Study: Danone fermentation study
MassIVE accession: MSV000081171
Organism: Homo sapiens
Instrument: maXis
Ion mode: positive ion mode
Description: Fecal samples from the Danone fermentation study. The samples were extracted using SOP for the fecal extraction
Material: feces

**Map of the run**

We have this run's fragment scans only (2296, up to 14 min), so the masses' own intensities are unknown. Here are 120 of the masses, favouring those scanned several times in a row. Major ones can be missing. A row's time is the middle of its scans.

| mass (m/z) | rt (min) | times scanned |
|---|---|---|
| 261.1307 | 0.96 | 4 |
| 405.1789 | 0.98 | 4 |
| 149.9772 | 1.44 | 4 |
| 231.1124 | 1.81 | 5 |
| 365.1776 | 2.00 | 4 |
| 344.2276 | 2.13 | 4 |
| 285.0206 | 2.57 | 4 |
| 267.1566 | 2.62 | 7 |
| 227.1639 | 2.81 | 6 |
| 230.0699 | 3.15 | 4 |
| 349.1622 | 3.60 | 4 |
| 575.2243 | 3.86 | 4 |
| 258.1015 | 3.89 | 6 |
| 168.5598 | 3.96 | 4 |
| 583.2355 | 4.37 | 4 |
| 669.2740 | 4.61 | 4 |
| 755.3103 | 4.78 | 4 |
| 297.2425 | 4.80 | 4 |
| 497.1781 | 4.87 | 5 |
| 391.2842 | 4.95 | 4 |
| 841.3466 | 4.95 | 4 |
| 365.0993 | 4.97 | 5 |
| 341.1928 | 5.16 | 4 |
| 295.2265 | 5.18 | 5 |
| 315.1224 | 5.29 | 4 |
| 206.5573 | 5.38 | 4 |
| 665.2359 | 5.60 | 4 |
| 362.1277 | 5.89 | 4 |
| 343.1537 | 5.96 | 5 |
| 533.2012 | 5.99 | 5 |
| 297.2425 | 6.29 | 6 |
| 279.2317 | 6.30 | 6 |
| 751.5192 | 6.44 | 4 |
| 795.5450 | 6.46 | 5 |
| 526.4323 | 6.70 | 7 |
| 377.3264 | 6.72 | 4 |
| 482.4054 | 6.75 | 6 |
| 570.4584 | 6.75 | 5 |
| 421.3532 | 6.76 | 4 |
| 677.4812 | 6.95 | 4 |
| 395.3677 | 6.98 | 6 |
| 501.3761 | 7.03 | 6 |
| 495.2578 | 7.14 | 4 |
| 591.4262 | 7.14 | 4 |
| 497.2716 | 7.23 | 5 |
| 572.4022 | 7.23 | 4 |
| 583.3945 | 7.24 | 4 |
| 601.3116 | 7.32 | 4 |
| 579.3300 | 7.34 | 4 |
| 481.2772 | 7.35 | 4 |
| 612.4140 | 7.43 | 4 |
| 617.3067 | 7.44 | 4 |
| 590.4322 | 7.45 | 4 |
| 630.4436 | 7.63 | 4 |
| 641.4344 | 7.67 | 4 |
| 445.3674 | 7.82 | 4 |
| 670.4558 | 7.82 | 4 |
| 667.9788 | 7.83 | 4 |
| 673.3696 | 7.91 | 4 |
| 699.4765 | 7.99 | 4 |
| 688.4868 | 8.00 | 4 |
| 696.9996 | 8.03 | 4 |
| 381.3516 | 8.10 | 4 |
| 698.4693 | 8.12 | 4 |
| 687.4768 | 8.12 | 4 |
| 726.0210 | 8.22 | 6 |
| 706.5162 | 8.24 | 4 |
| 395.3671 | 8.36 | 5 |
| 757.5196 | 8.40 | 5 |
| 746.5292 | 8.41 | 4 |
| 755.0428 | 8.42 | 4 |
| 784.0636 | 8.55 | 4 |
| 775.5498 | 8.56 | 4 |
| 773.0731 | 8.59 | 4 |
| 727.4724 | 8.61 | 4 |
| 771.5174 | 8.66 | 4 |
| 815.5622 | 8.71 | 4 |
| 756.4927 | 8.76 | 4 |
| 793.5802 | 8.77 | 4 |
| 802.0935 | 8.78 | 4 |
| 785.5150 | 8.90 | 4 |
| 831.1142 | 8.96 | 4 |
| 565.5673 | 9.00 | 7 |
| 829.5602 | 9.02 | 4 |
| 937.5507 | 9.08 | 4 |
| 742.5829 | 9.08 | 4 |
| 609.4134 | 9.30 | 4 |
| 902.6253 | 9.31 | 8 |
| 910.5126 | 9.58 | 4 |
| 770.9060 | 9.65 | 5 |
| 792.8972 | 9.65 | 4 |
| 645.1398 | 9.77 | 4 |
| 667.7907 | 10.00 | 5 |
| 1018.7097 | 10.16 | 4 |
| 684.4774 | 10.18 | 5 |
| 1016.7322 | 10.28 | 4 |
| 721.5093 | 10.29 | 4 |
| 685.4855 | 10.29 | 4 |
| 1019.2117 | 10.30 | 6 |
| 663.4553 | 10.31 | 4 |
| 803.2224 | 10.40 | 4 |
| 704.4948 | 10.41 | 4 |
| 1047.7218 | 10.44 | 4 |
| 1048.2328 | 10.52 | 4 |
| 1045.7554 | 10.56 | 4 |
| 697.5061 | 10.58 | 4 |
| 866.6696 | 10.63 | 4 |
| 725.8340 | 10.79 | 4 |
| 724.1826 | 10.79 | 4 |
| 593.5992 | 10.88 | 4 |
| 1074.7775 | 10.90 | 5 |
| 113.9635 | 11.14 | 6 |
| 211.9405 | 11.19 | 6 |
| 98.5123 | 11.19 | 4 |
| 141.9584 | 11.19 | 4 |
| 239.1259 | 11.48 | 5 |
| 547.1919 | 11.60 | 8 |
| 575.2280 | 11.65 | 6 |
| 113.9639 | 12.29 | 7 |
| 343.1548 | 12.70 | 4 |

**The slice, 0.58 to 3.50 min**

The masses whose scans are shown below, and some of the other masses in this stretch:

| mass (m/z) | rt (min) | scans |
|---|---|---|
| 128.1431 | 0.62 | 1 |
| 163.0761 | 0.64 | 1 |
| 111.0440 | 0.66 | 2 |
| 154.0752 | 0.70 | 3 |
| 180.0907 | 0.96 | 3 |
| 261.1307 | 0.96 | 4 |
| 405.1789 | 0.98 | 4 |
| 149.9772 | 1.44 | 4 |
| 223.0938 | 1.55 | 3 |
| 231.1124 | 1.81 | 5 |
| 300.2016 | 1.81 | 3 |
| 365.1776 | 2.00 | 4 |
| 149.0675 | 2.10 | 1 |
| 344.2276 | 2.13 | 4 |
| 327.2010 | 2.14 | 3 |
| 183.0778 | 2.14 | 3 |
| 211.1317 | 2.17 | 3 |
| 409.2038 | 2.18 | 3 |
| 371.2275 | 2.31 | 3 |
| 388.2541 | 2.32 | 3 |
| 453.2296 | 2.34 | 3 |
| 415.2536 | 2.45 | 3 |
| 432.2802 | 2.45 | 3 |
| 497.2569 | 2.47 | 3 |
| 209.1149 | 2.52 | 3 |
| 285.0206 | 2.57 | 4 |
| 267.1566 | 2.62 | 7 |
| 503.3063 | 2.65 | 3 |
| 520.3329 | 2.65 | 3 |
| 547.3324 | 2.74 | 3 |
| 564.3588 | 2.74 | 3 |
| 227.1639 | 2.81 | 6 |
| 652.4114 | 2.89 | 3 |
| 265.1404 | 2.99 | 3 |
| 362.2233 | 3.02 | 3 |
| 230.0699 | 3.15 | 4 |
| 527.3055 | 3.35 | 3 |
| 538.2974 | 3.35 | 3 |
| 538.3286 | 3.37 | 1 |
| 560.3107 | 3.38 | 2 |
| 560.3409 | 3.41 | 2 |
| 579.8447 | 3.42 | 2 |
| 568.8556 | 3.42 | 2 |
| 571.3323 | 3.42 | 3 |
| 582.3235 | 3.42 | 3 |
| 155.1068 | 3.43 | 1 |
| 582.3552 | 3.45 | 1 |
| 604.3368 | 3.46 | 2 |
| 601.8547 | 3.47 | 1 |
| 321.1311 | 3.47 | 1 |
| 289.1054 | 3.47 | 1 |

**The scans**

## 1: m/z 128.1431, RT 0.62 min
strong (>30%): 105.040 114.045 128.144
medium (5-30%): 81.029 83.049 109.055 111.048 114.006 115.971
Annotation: Tentative composition C8H18N+.

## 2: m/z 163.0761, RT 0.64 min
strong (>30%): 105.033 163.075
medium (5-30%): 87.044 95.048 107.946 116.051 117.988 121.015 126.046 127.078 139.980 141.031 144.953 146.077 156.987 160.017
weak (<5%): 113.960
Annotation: Ion C10H11O2+, likely [M+H]+ of C10H10O2; structure open. A better scan would help confirm this. (p = 0.85).
Peak assignments: 87.044 = C4H7O2+ (C6H4 lost) | 95.048 = C6H7O+ (C4H4O lost) | 105.033 = C7H5O+ (C3H6O lost) | 163.075 = precursor
Ranked candidates for C10H10O2 [M+H]+: Benzoylacetone, CC(=O)CC(=O)c1ccccc1 29% | 5-methylidene-4-oxatricyclo[5.2.1.02,6]dec-8-en-3-one, C=C1OC(=O)C2C3C=CC(C3)C12 8% | Allyl benzoate, C=CCOC(=O)c1ccccc1 8% | not listed 55%

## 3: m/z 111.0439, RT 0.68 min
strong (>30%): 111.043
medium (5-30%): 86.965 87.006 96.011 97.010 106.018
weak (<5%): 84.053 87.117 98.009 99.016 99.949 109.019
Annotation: Tentative composition C6H7O2+. A better scan would help confirm this.

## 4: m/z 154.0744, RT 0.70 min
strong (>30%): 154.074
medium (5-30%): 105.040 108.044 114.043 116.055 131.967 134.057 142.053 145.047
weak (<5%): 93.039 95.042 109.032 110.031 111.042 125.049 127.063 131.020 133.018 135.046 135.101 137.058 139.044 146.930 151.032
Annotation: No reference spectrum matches. Formula: undetermined. Mass differences fit HCN to 127.063.

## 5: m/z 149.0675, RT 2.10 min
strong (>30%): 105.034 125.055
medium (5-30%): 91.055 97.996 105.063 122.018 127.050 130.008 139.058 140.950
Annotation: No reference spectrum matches. Formula: undetermined.

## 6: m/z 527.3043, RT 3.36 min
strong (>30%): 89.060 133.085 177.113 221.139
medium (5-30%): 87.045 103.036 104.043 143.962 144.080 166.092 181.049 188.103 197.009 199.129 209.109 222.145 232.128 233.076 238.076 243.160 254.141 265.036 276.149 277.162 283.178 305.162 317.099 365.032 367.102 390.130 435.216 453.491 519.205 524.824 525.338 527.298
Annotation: Tentative composition C24H47O12+. A better scan would help confirm this.

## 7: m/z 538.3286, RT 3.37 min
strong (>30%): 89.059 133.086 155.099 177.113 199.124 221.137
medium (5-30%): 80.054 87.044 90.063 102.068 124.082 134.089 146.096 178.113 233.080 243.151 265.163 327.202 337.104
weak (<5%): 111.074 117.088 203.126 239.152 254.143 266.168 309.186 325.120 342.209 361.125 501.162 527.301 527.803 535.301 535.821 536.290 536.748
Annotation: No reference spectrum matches. Formula: undetermined. Small ions: 146.096 C10H12N+, 89.059 C4H9O2+, 87.044 C4H7O2+. Often a marker: 89.059 (polyethylene glycol unit); isomers are possible.

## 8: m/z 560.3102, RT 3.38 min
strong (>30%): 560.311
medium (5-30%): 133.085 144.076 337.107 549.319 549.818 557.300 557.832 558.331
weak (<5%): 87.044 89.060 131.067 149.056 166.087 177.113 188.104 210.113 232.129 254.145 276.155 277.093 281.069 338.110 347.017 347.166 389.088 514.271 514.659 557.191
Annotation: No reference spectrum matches. Formula: undetermined. Small ions: 166.087 C9H12NO2+, 144.076 C5H10N3O2+, 89.060 C4H9O2+, 87.044 C4H7O2+. Often a marker: 89.060 (polyethylene glycol unit); isomers are possible.

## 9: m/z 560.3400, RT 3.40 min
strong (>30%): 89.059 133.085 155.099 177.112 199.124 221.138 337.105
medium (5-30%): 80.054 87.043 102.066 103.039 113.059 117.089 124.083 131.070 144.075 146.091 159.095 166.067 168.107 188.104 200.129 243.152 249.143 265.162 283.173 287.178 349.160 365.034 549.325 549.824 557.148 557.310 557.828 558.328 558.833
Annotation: Tentative composition C28H50NO10+. A better scan would help confirm this. (p = 0.81).
Peak assignments: 89.059 = C4H9O2+ | 103.039 = C4H7O3+ | 113.059 = C6H9O2+ | 131.070 = C6H11O3+ | 133.085 = C6H13O3+ | 177.112 = C8H17O4+ | 221.138 = C10H21O5+ | 287.178 = C22H23+

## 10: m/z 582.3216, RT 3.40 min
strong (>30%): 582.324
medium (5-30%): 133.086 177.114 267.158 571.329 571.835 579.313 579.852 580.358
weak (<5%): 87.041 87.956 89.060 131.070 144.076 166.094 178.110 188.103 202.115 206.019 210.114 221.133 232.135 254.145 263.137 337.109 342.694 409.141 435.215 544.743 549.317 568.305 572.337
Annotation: Tentative composition C28H49NNaO10+. This ion alone may not settle the call.

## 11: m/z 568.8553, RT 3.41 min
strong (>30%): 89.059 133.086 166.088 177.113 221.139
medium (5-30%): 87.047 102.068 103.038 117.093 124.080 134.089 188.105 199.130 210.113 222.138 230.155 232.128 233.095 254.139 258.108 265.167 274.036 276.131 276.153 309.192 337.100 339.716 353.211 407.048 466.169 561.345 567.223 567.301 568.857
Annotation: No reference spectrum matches. Formula: undetermined. Small ions: 133.086 C6H13O3+, 103.038 C4H7O3+, 89.059 C4H9O2+. Often a marker: 133.086 (polyethylene glycol unit), 89.059 (polyethylene glycol unit); isomers are possible.

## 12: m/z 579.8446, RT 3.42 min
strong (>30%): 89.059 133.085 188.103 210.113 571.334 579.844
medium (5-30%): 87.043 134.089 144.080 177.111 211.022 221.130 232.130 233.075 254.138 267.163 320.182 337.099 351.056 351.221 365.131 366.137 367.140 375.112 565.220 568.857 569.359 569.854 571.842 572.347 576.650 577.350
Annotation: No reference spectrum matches. Formula: undetermined. Small ions: 144.080 C10H10N+, 89.059 C4H9O2+. Often a marker: 89.059 (polyethylene glycol unit); isomers are possible.

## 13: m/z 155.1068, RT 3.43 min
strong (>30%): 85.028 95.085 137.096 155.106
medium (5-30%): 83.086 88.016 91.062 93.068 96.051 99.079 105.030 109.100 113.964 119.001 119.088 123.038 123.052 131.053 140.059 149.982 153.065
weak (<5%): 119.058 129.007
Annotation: Composition C9H15O2+; not identified further.

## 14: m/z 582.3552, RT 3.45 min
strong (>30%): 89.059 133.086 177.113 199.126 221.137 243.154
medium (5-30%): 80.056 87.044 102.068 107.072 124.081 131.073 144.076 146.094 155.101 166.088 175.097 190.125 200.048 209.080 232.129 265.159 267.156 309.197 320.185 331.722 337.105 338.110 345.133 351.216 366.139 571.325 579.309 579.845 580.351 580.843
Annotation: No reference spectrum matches. Formula: undetermined. Small ions: 144.076 C5H10N3O2+, 133.086 C6H13O3+, 89.059 C4H9O2+, 87.044 C4H7O2+. Often a marker: 133.086 (polyethylene glycol unit), 89.059 (polyethylene glycol unit); isomers are possible.

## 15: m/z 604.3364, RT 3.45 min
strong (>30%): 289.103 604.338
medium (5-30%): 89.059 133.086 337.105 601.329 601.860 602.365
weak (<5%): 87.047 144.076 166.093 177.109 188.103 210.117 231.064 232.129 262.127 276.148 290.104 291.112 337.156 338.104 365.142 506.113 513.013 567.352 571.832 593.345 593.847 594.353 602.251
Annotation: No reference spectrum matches. Formula: undetermined. Small ions: 144.076 C5H10N3O2+, 133.086 C6H13O3+, 89.059 C4H9O2+. Often a marker: 133.086 (polyethylene glycol unit), 89.059 (polyethylene glycol unit); isomers are possible.

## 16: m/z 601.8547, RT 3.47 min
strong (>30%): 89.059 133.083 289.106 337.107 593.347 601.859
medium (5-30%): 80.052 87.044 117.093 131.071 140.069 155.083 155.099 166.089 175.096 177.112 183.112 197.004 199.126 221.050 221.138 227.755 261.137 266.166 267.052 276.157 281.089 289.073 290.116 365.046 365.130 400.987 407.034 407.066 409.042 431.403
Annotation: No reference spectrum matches. Formula: undetermined. Small ions: 131.071 C6H11O3+, 89.059 C4H9O2+, 87.044 C4H7O2+. Often a marker: 89.059 (polyethylene glycol unit); isomers are possible.

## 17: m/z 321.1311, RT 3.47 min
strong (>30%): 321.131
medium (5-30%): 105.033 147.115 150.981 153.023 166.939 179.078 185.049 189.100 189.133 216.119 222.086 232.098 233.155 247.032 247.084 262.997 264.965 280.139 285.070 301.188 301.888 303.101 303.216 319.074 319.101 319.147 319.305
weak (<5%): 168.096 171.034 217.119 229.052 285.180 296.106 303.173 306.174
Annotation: Tentative composition C15H22NaO6+. A better scan would help confirm this.

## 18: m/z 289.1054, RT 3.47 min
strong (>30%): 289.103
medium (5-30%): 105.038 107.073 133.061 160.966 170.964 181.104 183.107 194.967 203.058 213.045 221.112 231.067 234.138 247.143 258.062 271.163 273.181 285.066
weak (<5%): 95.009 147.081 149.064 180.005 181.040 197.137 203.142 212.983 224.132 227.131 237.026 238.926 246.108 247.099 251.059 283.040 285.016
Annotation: Tentative composition C14H18NaO5+. A better scan would help confirm this.

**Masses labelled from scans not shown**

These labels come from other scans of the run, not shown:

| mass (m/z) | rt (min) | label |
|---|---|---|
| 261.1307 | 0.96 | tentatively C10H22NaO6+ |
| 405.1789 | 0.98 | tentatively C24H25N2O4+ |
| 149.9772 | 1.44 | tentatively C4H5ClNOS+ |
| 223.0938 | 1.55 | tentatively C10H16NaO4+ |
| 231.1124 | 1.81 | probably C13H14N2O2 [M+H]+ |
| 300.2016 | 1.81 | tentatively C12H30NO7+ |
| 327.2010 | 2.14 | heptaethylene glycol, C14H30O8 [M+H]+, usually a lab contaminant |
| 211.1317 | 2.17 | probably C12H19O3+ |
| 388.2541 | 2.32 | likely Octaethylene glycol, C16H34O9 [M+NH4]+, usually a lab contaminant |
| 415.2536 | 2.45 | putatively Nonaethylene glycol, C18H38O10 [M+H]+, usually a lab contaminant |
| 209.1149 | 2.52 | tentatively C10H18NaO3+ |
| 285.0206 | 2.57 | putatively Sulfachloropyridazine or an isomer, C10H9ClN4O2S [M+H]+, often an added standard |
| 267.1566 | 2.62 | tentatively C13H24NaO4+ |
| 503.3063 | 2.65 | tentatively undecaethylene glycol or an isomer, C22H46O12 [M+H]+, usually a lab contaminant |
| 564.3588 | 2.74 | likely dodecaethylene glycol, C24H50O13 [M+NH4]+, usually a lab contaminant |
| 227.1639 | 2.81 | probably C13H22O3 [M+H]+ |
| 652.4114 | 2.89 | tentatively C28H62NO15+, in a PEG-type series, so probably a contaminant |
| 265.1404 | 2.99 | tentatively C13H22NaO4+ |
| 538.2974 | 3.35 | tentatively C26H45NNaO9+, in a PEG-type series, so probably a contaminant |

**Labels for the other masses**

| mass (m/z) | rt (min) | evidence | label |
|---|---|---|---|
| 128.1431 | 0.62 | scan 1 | tentatively C8H18N+ |
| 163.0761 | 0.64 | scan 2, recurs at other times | probably C10H10O2 [M+H]+ (perhaps background, or a peak's tail) |
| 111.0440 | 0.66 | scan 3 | tentatively C6H7O2+ |
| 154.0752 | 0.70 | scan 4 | unknown |
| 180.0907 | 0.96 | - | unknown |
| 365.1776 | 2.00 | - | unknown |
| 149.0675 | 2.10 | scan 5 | unknown |
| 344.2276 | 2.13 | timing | probably [M+NH4]+ of the molecule that gives 327.2010 (heptaethylene glycol), usually a lab contaminant |
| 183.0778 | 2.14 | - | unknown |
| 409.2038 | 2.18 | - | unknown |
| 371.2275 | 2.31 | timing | probably [M+H]+ of the molecule that gives 388.2541 (likely Octaethylene glycol), usually a lab contaminant |
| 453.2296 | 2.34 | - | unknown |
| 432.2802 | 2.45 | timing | probably [M+NH4]+ of the molecule that gives 415.2536 (putatively Nonaethylene glycol), usually a lab contaminant |
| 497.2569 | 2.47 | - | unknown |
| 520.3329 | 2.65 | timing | probably [M+NH4]+ of the molecule that gives 503.3063 (tentatively undecaethylene glycol or an isomer), usually a lab contaminant |
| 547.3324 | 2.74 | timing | probably [M+H]+ of the molecule that gives 564.3588 (likely dodecaethylene glycol), usually a lab contaminant |
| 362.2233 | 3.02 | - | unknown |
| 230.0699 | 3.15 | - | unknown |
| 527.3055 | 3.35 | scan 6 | tentatively C24H47O12+, in a PEG-type series, so probably a contaminant |
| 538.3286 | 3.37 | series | probably a PEG-type polymer or detergent, in a series 44.026 Da apart in neutral mass |
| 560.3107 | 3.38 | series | probably a PEG-type polymer or detergent, in a series 44.026 Da apart in neutral mass |
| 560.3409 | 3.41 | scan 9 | tentatively C28H50NO10+, in a PEG-type series, so probably a contaminant |
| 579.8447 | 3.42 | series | probably a PEG-type polymer or detergent, in a series 44.026 Da apart in neutral mass |
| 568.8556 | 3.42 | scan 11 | unknown |
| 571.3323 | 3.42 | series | probably a PEG-type polymer or detergent, in a series 44.026 Da apart in neutral mass |
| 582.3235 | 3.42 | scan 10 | tentatively C28H49NNaO10+, in a PEG-type series, so probably a contaminant |
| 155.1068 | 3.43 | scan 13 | probably C9H15O2+ |
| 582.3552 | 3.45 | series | probably a PEG-type polymer or detergent, in a series 44.026 Da apart in neutral mass |
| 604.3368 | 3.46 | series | probably a PEG-type polymer or detergent, in a series 44.026 Da apart in neutral mass |
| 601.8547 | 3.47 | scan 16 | unknown |
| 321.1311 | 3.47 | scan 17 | tentatively C15H22NaO6+ |
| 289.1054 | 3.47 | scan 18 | tentatively C14H18NaO5+ |

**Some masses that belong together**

- At 2.14 min, 2 masses probably come from one molecule, heptaethylene glycol (C14H30O8), usually a lab contaminant: 327.2010 [M+H]+ and 344.2276 [M+NH4]+.
- At 2.32 min, 2 masses probably come from one molecule, likely Octaethylene glycol (C16H34O9), usually a lab contaminant: 388.2541 [M+NH4]+ and 371.2275 [M+H]+.
- At 2.45 min, 2 masses probably come from one molecule, putatively Nonaethylene glycol (C18H38O10), usually a lab contaminant: 415.2536 [M+H]+ and 432.2802 [M+NH4]+.
- At 2.65 min, 2 masses probably come from one molecule, tentatively undecaethylene glycol or an isomer (C22H46O12), usually a lab contaminant: 503.3063 [M+H]+ and 520.3329 [M+NH4]+.
- At 2.74 min, 2 masses probably come from one molecule, likely dodecaethylene glycol (C24H50O13), usually a lab contaminant: 564.3588 [M+NH4]+ and 547.3324 [M+H]+.